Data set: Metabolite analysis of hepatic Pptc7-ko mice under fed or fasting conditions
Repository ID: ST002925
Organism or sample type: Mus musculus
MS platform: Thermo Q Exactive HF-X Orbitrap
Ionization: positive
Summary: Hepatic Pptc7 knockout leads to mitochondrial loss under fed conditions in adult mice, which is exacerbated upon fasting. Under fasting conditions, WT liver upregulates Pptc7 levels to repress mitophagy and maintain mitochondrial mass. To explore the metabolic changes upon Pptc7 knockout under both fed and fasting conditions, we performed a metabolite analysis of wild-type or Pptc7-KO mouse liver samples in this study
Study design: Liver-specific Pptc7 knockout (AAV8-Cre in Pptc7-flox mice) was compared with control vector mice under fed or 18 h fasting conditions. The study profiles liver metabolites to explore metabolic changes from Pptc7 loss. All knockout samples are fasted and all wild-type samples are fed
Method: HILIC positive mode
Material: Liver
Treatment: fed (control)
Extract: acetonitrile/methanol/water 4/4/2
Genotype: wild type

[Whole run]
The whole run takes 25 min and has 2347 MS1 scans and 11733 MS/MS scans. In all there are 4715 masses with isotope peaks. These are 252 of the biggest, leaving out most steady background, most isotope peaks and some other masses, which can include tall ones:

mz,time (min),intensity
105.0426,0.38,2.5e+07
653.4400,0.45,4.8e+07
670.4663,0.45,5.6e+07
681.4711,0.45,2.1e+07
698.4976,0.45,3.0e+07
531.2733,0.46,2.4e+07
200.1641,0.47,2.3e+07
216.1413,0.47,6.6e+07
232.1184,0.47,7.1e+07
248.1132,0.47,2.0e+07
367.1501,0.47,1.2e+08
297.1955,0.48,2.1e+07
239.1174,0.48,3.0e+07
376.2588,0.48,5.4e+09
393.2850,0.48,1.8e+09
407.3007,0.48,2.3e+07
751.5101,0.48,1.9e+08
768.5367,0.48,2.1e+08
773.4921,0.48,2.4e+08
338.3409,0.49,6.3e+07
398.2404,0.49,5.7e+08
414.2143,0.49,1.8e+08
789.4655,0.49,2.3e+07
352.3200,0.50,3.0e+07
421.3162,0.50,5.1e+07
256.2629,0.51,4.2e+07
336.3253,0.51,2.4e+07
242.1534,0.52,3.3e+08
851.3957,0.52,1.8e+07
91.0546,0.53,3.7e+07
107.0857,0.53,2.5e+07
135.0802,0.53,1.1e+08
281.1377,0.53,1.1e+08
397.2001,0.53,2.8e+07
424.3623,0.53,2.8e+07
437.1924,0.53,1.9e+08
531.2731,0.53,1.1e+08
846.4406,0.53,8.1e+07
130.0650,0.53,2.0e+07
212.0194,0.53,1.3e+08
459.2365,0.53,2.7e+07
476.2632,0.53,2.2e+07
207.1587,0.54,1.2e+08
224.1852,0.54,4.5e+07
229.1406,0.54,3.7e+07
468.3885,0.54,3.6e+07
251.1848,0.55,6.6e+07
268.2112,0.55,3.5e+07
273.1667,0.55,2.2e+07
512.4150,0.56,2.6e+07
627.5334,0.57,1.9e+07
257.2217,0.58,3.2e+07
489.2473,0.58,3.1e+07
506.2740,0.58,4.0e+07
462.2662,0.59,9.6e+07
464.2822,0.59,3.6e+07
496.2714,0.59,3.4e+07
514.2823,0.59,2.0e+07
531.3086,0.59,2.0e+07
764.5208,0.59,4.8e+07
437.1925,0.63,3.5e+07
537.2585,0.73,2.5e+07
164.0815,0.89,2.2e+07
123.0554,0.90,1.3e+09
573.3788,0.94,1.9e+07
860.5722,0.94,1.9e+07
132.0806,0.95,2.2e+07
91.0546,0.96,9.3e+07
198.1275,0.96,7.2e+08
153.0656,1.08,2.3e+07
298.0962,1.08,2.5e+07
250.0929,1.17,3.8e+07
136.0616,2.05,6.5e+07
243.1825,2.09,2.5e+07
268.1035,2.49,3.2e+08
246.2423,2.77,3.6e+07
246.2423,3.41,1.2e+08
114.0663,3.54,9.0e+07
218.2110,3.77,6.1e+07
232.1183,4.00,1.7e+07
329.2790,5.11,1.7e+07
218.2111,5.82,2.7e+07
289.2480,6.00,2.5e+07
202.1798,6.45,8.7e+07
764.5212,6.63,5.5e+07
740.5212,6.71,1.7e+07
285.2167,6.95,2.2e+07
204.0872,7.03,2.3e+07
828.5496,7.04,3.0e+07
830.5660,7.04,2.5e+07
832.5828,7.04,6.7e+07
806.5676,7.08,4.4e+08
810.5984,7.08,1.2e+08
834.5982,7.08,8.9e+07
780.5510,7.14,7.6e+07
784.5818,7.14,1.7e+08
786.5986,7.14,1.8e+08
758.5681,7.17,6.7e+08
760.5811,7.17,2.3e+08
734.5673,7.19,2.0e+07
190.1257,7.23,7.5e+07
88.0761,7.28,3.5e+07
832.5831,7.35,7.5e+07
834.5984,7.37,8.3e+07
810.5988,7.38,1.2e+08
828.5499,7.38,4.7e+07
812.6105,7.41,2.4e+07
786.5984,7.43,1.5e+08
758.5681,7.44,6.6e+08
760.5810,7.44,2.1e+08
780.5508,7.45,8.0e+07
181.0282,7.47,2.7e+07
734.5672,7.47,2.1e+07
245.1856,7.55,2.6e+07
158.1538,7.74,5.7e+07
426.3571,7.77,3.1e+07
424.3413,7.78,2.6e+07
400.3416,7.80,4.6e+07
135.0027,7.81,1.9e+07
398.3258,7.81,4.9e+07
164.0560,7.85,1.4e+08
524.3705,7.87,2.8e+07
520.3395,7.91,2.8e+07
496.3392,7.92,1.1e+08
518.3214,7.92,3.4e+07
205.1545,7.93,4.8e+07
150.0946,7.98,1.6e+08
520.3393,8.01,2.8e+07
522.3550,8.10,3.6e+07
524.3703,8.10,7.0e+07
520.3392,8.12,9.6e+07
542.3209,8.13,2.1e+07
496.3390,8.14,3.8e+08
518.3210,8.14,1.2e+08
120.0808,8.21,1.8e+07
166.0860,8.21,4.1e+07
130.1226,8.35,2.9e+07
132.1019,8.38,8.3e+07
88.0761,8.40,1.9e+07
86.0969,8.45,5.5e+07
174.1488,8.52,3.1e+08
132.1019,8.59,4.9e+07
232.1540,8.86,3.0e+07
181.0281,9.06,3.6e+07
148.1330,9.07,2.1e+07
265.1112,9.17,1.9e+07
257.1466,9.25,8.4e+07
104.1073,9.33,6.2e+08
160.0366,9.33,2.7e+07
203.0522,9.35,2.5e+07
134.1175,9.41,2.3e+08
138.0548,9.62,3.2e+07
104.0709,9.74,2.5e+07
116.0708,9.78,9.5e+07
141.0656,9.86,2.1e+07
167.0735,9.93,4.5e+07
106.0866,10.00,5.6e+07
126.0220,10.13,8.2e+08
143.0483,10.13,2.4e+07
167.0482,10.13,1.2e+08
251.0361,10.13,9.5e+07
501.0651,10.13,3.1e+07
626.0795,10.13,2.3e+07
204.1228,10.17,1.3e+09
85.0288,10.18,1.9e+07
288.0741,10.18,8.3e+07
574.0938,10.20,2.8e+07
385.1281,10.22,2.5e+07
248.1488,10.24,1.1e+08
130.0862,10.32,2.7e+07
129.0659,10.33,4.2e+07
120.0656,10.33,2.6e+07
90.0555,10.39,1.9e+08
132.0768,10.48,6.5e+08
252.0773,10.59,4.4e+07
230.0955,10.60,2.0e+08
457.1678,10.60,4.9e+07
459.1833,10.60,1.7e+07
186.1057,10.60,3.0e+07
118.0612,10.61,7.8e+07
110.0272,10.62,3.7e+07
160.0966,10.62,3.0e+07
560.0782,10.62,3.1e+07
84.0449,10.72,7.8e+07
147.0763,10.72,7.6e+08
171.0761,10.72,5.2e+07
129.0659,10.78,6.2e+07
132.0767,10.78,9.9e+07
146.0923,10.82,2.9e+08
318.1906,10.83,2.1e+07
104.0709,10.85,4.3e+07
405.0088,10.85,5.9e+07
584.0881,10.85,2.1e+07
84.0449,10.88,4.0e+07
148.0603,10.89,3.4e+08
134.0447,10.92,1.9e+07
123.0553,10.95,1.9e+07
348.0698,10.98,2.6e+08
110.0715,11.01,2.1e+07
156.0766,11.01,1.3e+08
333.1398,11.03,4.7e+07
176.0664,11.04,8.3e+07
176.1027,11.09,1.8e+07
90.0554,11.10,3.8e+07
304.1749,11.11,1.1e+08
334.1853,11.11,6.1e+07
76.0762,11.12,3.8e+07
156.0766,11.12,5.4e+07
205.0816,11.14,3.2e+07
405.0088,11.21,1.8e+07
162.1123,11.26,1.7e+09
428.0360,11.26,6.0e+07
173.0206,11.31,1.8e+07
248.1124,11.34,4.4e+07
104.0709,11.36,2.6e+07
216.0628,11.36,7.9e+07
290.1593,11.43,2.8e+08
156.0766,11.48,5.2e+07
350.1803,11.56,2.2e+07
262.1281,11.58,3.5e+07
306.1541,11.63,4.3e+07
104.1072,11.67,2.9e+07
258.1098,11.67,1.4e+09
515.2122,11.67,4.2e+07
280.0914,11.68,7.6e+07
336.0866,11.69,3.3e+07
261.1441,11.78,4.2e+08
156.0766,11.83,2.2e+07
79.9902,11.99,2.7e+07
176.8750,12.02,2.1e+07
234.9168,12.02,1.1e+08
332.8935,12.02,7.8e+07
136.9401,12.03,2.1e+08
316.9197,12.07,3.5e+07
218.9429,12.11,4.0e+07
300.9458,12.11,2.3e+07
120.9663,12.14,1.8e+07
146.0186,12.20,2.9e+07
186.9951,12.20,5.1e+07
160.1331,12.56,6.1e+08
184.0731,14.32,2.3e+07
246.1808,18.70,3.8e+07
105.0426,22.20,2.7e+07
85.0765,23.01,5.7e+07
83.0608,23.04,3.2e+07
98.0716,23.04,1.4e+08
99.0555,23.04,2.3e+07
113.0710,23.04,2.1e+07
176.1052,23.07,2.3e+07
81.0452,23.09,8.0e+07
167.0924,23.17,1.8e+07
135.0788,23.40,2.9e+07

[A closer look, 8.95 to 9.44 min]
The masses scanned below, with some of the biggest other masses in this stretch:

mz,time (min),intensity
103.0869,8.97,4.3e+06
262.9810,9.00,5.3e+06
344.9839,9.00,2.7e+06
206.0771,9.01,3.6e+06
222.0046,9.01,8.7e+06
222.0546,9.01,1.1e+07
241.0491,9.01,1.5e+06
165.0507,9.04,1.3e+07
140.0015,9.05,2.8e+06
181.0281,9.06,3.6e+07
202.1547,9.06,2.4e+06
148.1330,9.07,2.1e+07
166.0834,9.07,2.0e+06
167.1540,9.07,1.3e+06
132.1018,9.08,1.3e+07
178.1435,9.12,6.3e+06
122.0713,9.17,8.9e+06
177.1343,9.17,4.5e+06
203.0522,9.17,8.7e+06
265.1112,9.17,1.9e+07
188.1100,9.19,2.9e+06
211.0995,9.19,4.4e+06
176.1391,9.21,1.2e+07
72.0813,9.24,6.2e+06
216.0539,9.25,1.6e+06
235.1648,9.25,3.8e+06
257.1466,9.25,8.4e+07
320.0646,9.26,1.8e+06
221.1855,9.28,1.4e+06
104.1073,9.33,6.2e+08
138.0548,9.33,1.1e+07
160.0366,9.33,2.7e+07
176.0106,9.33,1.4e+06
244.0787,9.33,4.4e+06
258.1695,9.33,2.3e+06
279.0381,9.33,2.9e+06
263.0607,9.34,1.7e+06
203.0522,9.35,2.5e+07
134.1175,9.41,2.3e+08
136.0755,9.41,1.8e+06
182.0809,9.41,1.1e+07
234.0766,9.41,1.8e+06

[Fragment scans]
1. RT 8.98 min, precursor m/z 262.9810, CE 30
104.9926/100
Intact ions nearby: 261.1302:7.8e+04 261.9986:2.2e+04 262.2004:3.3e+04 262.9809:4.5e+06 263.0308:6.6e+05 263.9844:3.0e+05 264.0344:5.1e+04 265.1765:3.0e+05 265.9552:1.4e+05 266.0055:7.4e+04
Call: Tentative formulas, best first: C5H4N4O7P+ 0.19.

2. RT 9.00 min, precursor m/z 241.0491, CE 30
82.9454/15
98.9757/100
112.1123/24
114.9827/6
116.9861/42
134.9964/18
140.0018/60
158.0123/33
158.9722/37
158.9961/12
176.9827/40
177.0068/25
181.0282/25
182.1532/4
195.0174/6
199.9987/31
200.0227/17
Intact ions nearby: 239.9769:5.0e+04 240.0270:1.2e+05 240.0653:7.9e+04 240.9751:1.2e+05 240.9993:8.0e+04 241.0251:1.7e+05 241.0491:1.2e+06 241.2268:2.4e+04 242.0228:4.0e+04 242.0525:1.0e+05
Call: Precursor loses C2H4O2 to 181.0282.

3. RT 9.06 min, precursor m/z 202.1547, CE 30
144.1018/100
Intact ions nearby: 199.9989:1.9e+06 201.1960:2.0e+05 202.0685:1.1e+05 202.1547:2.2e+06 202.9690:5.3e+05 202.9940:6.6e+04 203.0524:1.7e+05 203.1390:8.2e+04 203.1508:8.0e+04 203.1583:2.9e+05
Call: Ion formula C9H20N3O2+; adduct and structure open.
Fragment ions:
  m/z 144.1018 C7H14NO2+ (loss of C2H6N2)

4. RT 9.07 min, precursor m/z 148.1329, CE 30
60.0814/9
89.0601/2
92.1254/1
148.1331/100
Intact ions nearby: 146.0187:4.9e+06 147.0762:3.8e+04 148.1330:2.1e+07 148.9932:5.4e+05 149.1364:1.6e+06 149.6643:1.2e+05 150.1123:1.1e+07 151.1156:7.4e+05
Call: Ion formula C7H18NO2+; adduct and structure open.
Candidates for C7H18NO2 [M]+, with the chance of each:
  2-(1-hydroxyethoxy)ethyl-trimethylazanium, CC(O)OCC[N+](C)(C)C (0.12)
  something else (0.88)
Fragment ions:
  m/z 148.1331 C7H18NO2+ (precursor)
  m/z 60.0814 C3H10N+ (loss of C4H8O2)

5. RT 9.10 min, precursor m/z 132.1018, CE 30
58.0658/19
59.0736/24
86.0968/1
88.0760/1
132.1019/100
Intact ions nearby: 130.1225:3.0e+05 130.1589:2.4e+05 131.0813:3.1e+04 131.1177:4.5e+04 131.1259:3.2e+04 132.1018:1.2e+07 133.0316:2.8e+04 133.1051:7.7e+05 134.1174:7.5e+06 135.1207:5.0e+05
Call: Ion formula C6H14NO2+; adduct and structure open.
Fragment ions:
  m/z 132.1019 C6H14NO2+ (precursor)
  m/z 86.0968 C5H12N+ (loss of CH2O2)
  m/z 58.0658 C3H8N+ (loss of C3H6O2)

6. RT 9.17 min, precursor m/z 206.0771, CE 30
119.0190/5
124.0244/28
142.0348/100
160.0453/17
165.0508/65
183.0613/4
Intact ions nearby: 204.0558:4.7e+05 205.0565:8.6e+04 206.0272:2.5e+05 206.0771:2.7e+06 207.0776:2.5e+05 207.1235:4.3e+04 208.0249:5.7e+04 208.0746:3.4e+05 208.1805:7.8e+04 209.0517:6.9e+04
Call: Reads as magnesium adduct ion (MgC8H12N3O2+).

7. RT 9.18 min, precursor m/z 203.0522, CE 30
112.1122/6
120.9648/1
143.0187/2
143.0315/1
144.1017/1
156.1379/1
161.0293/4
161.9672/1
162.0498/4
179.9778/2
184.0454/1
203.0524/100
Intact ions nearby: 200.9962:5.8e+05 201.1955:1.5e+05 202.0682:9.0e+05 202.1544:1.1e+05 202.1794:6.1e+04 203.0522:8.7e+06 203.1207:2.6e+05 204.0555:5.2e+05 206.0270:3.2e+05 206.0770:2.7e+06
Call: Ion formula probably C6H12NaO6+.

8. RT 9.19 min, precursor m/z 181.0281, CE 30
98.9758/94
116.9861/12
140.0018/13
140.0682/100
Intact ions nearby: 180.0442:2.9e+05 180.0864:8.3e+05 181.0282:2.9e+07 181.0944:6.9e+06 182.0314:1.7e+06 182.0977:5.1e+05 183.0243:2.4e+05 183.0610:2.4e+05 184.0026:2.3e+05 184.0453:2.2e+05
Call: Reads as calcium adduct ion (CaC6H9N2O2+). This scan alone may not settle the call.

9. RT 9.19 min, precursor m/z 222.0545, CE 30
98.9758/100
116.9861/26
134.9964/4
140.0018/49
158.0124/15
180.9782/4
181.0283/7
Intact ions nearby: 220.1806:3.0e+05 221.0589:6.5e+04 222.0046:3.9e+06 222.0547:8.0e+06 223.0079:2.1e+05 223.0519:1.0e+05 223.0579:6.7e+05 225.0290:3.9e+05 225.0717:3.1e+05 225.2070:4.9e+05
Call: Reads as calcium adduct ion (CaC8H12N3O2+).

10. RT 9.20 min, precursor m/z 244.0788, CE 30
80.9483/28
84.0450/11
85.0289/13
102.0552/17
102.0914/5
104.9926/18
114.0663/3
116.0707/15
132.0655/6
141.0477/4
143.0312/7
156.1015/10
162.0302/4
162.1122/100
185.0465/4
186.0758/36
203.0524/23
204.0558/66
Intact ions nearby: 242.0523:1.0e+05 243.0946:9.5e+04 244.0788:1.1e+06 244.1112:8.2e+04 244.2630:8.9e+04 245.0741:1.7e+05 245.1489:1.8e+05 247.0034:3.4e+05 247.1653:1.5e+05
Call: Ion formula probably C8H15NNaO6+. This ion alone may not settle the call. Much of the strong signal is not assigned to this ion.

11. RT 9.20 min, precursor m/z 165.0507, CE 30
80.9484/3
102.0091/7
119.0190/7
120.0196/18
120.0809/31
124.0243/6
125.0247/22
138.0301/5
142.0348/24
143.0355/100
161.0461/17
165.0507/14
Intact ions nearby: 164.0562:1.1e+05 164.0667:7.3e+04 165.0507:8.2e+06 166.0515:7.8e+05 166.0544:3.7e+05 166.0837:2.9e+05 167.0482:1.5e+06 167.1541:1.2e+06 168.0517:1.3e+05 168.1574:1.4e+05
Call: Reads as magnesium adduct ion (MgC6H9N2O2+). This scan alone may not settle the call.

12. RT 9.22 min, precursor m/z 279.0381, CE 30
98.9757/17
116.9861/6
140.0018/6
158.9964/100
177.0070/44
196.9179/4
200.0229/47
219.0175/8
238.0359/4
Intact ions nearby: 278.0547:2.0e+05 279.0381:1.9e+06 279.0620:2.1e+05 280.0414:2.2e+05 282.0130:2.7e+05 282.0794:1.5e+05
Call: Reads as metal adduct ion.

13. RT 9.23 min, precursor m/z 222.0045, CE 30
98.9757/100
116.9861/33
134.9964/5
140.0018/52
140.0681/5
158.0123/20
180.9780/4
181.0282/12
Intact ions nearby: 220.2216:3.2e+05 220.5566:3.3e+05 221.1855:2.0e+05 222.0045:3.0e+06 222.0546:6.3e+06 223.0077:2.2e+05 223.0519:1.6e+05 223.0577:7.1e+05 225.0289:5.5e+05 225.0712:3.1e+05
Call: Reads as calcium adduct ion (CaC5H10O7+). The spectrum may be mixed.

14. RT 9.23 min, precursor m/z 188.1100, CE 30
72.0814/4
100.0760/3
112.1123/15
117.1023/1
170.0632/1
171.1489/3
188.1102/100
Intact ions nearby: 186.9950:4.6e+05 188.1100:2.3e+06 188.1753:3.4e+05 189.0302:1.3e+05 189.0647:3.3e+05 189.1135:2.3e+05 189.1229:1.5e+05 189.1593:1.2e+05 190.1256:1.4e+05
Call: Ion formula probably C9H18NOS+.
Fragment ions:
  m/z 188.1102 C9H18NOS+ (precursor)
  m/z 112.1123 C7H14N+ (loss of C2H4OS)
  m/z 100.0760 C5H10NO+ (loss of C4H8S)
  m/z 72.0814 C4H10N+ (loss of C5H8OS)

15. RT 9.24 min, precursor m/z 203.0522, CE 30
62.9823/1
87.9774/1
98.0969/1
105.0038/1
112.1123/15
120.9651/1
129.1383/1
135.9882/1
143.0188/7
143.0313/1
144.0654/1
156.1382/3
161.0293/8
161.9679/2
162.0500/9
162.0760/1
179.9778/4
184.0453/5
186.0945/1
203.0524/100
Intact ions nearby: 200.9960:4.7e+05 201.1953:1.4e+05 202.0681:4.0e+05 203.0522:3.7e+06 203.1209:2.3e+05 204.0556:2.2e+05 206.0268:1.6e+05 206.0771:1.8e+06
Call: Ion formula probably C6H12NaO6+.

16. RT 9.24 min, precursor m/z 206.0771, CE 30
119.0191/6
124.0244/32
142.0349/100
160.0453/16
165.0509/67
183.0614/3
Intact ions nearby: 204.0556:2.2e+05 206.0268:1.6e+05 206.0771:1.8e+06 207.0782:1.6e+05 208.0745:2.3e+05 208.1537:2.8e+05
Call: Reads as magnesium adduct ion (MgC8H12N3O2+).

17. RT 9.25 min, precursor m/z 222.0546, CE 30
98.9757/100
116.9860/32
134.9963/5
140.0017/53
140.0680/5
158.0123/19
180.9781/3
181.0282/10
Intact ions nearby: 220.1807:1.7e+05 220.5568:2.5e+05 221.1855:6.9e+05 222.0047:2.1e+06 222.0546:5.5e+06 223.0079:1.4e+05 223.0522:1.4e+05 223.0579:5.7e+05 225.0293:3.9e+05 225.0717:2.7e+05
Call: Reads as calcium adduct ion (CaC8H12N3O2+).

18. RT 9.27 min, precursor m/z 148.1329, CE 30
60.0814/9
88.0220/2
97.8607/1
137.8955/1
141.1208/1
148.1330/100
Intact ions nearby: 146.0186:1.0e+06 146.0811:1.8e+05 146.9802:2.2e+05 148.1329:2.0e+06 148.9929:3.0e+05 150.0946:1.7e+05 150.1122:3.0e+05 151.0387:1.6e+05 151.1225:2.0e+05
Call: C7H18NO2+; most likely C7H17NO2 as [M+H]+. No structure assigned.
Fragment ions:
  m/z 148.1330 C7H18NO2+ (precursor)
  m/z 60.0814 C3H10N+ (loss of C4H8O2)

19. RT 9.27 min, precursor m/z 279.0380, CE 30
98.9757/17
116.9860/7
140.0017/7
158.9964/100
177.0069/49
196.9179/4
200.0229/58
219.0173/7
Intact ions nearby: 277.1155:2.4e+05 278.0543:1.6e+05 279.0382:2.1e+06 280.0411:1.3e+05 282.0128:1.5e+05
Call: Reads as metal adduct ion.

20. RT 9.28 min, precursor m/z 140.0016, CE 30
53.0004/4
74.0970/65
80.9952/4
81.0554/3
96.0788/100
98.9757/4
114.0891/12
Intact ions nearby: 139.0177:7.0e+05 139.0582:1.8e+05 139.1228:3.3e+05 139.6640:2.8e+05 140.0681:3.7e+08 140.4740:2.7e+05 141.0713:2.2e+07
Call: Reads as inorganic or metal-containing ion. This scan alone may not settle the call. The spectrum may be mixed.

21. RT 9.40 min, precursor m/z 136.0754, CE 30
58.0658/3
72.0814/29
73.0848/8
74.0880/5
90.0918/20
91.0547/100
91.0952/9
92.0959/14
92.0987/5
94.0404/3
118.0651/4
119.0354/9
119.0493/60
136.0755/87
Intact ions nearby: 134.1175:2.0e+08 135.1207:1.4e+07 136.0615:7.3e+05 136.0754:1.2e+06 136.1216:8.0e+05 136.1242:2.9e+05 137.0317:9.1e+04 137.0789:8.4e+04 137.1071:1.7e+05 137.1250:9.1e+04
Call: Ion formula C8H10NO+; adduct and structure open. This scan alone may not settle the call. The spectrum may be mixed.
Fragment ions:
  m/z 136.0755 C8H10NO+ (precursor)
  m/z 119.0493 C8H7O+ (loss of NH3)
  m/z 91.0547 C7H7+ (loss of CH3NO)

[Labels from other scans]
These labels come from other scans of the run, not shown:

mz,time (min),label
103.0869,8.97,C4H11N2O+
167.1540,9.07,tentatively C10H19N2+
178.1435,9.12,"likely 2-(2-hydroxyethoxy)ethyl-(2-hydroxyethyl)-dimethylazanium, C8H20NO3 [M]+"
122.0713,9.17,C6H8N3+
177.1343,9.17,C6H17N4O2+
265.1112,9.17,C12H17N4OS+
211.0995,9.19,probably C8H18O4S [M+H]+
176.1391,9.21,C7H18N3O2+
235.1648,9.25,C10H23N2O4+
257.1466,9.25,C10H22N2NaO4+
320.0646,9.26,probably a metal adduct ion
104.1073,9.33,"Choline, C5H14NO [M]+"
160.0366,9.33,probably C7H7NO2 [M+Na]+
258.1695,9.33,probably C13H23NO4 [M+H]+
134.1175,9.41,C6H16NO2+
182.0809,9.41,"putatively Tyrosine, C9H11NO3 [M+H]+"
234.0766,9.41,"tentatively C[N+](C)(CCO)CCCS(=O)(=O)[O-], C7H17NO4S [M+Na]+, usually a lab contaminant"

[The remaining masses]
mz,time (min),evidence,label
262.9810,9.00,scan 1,unlabelled
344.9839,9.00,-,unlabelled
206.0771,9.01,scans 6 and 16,probably a magnesium adduct ion
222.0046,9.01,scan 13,probably a calcium adduct ion
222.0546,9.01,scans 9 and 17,probably a calcium adduct ion
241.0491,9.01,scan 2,unlabelled
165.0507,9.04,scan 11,probably a magnesium adduct ion
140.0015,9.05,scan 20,probably an inorganic or metal-containing ion
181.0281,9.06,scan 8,probably a calcium adduct ion
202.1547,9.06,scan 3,C9H20N3O2+
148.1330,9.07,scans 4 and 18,probably C7H17NO2 [M+H]+
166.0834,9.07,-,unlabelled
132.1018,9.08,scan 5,C6H14NO2+
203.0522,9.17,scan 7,tentatively C6H12NaO6+
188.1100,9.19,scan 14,tentatively C9H18NOS+
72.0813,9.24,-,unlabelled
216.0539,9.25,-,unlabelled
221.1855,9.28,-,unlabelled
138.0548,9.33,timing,probably [M+H]+ of the molecule that gives 160.0366 (C7H7NO2)
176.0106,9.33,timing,probably [M+K]+ of the molecule that gives 160.0366 (C7H7NO2)
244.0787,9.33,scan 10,tentatively C8H15NNaO6+ (the spectrum may be mixed)
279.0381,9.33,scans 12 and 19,probably a metal adduct ion
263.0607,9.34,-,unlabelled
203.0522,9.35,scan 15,tentatively C6H12NaO6+
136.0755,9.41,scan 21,probably C8H10NO+ (the spectrum may be mixed)

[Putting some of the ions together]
- At 9.33 min, 3 masses probably come from one molecule, C7H7NO2: 160.0366 [M+Na]+, 138.0548 [M+H]+ and 176.0106 [M+K]+.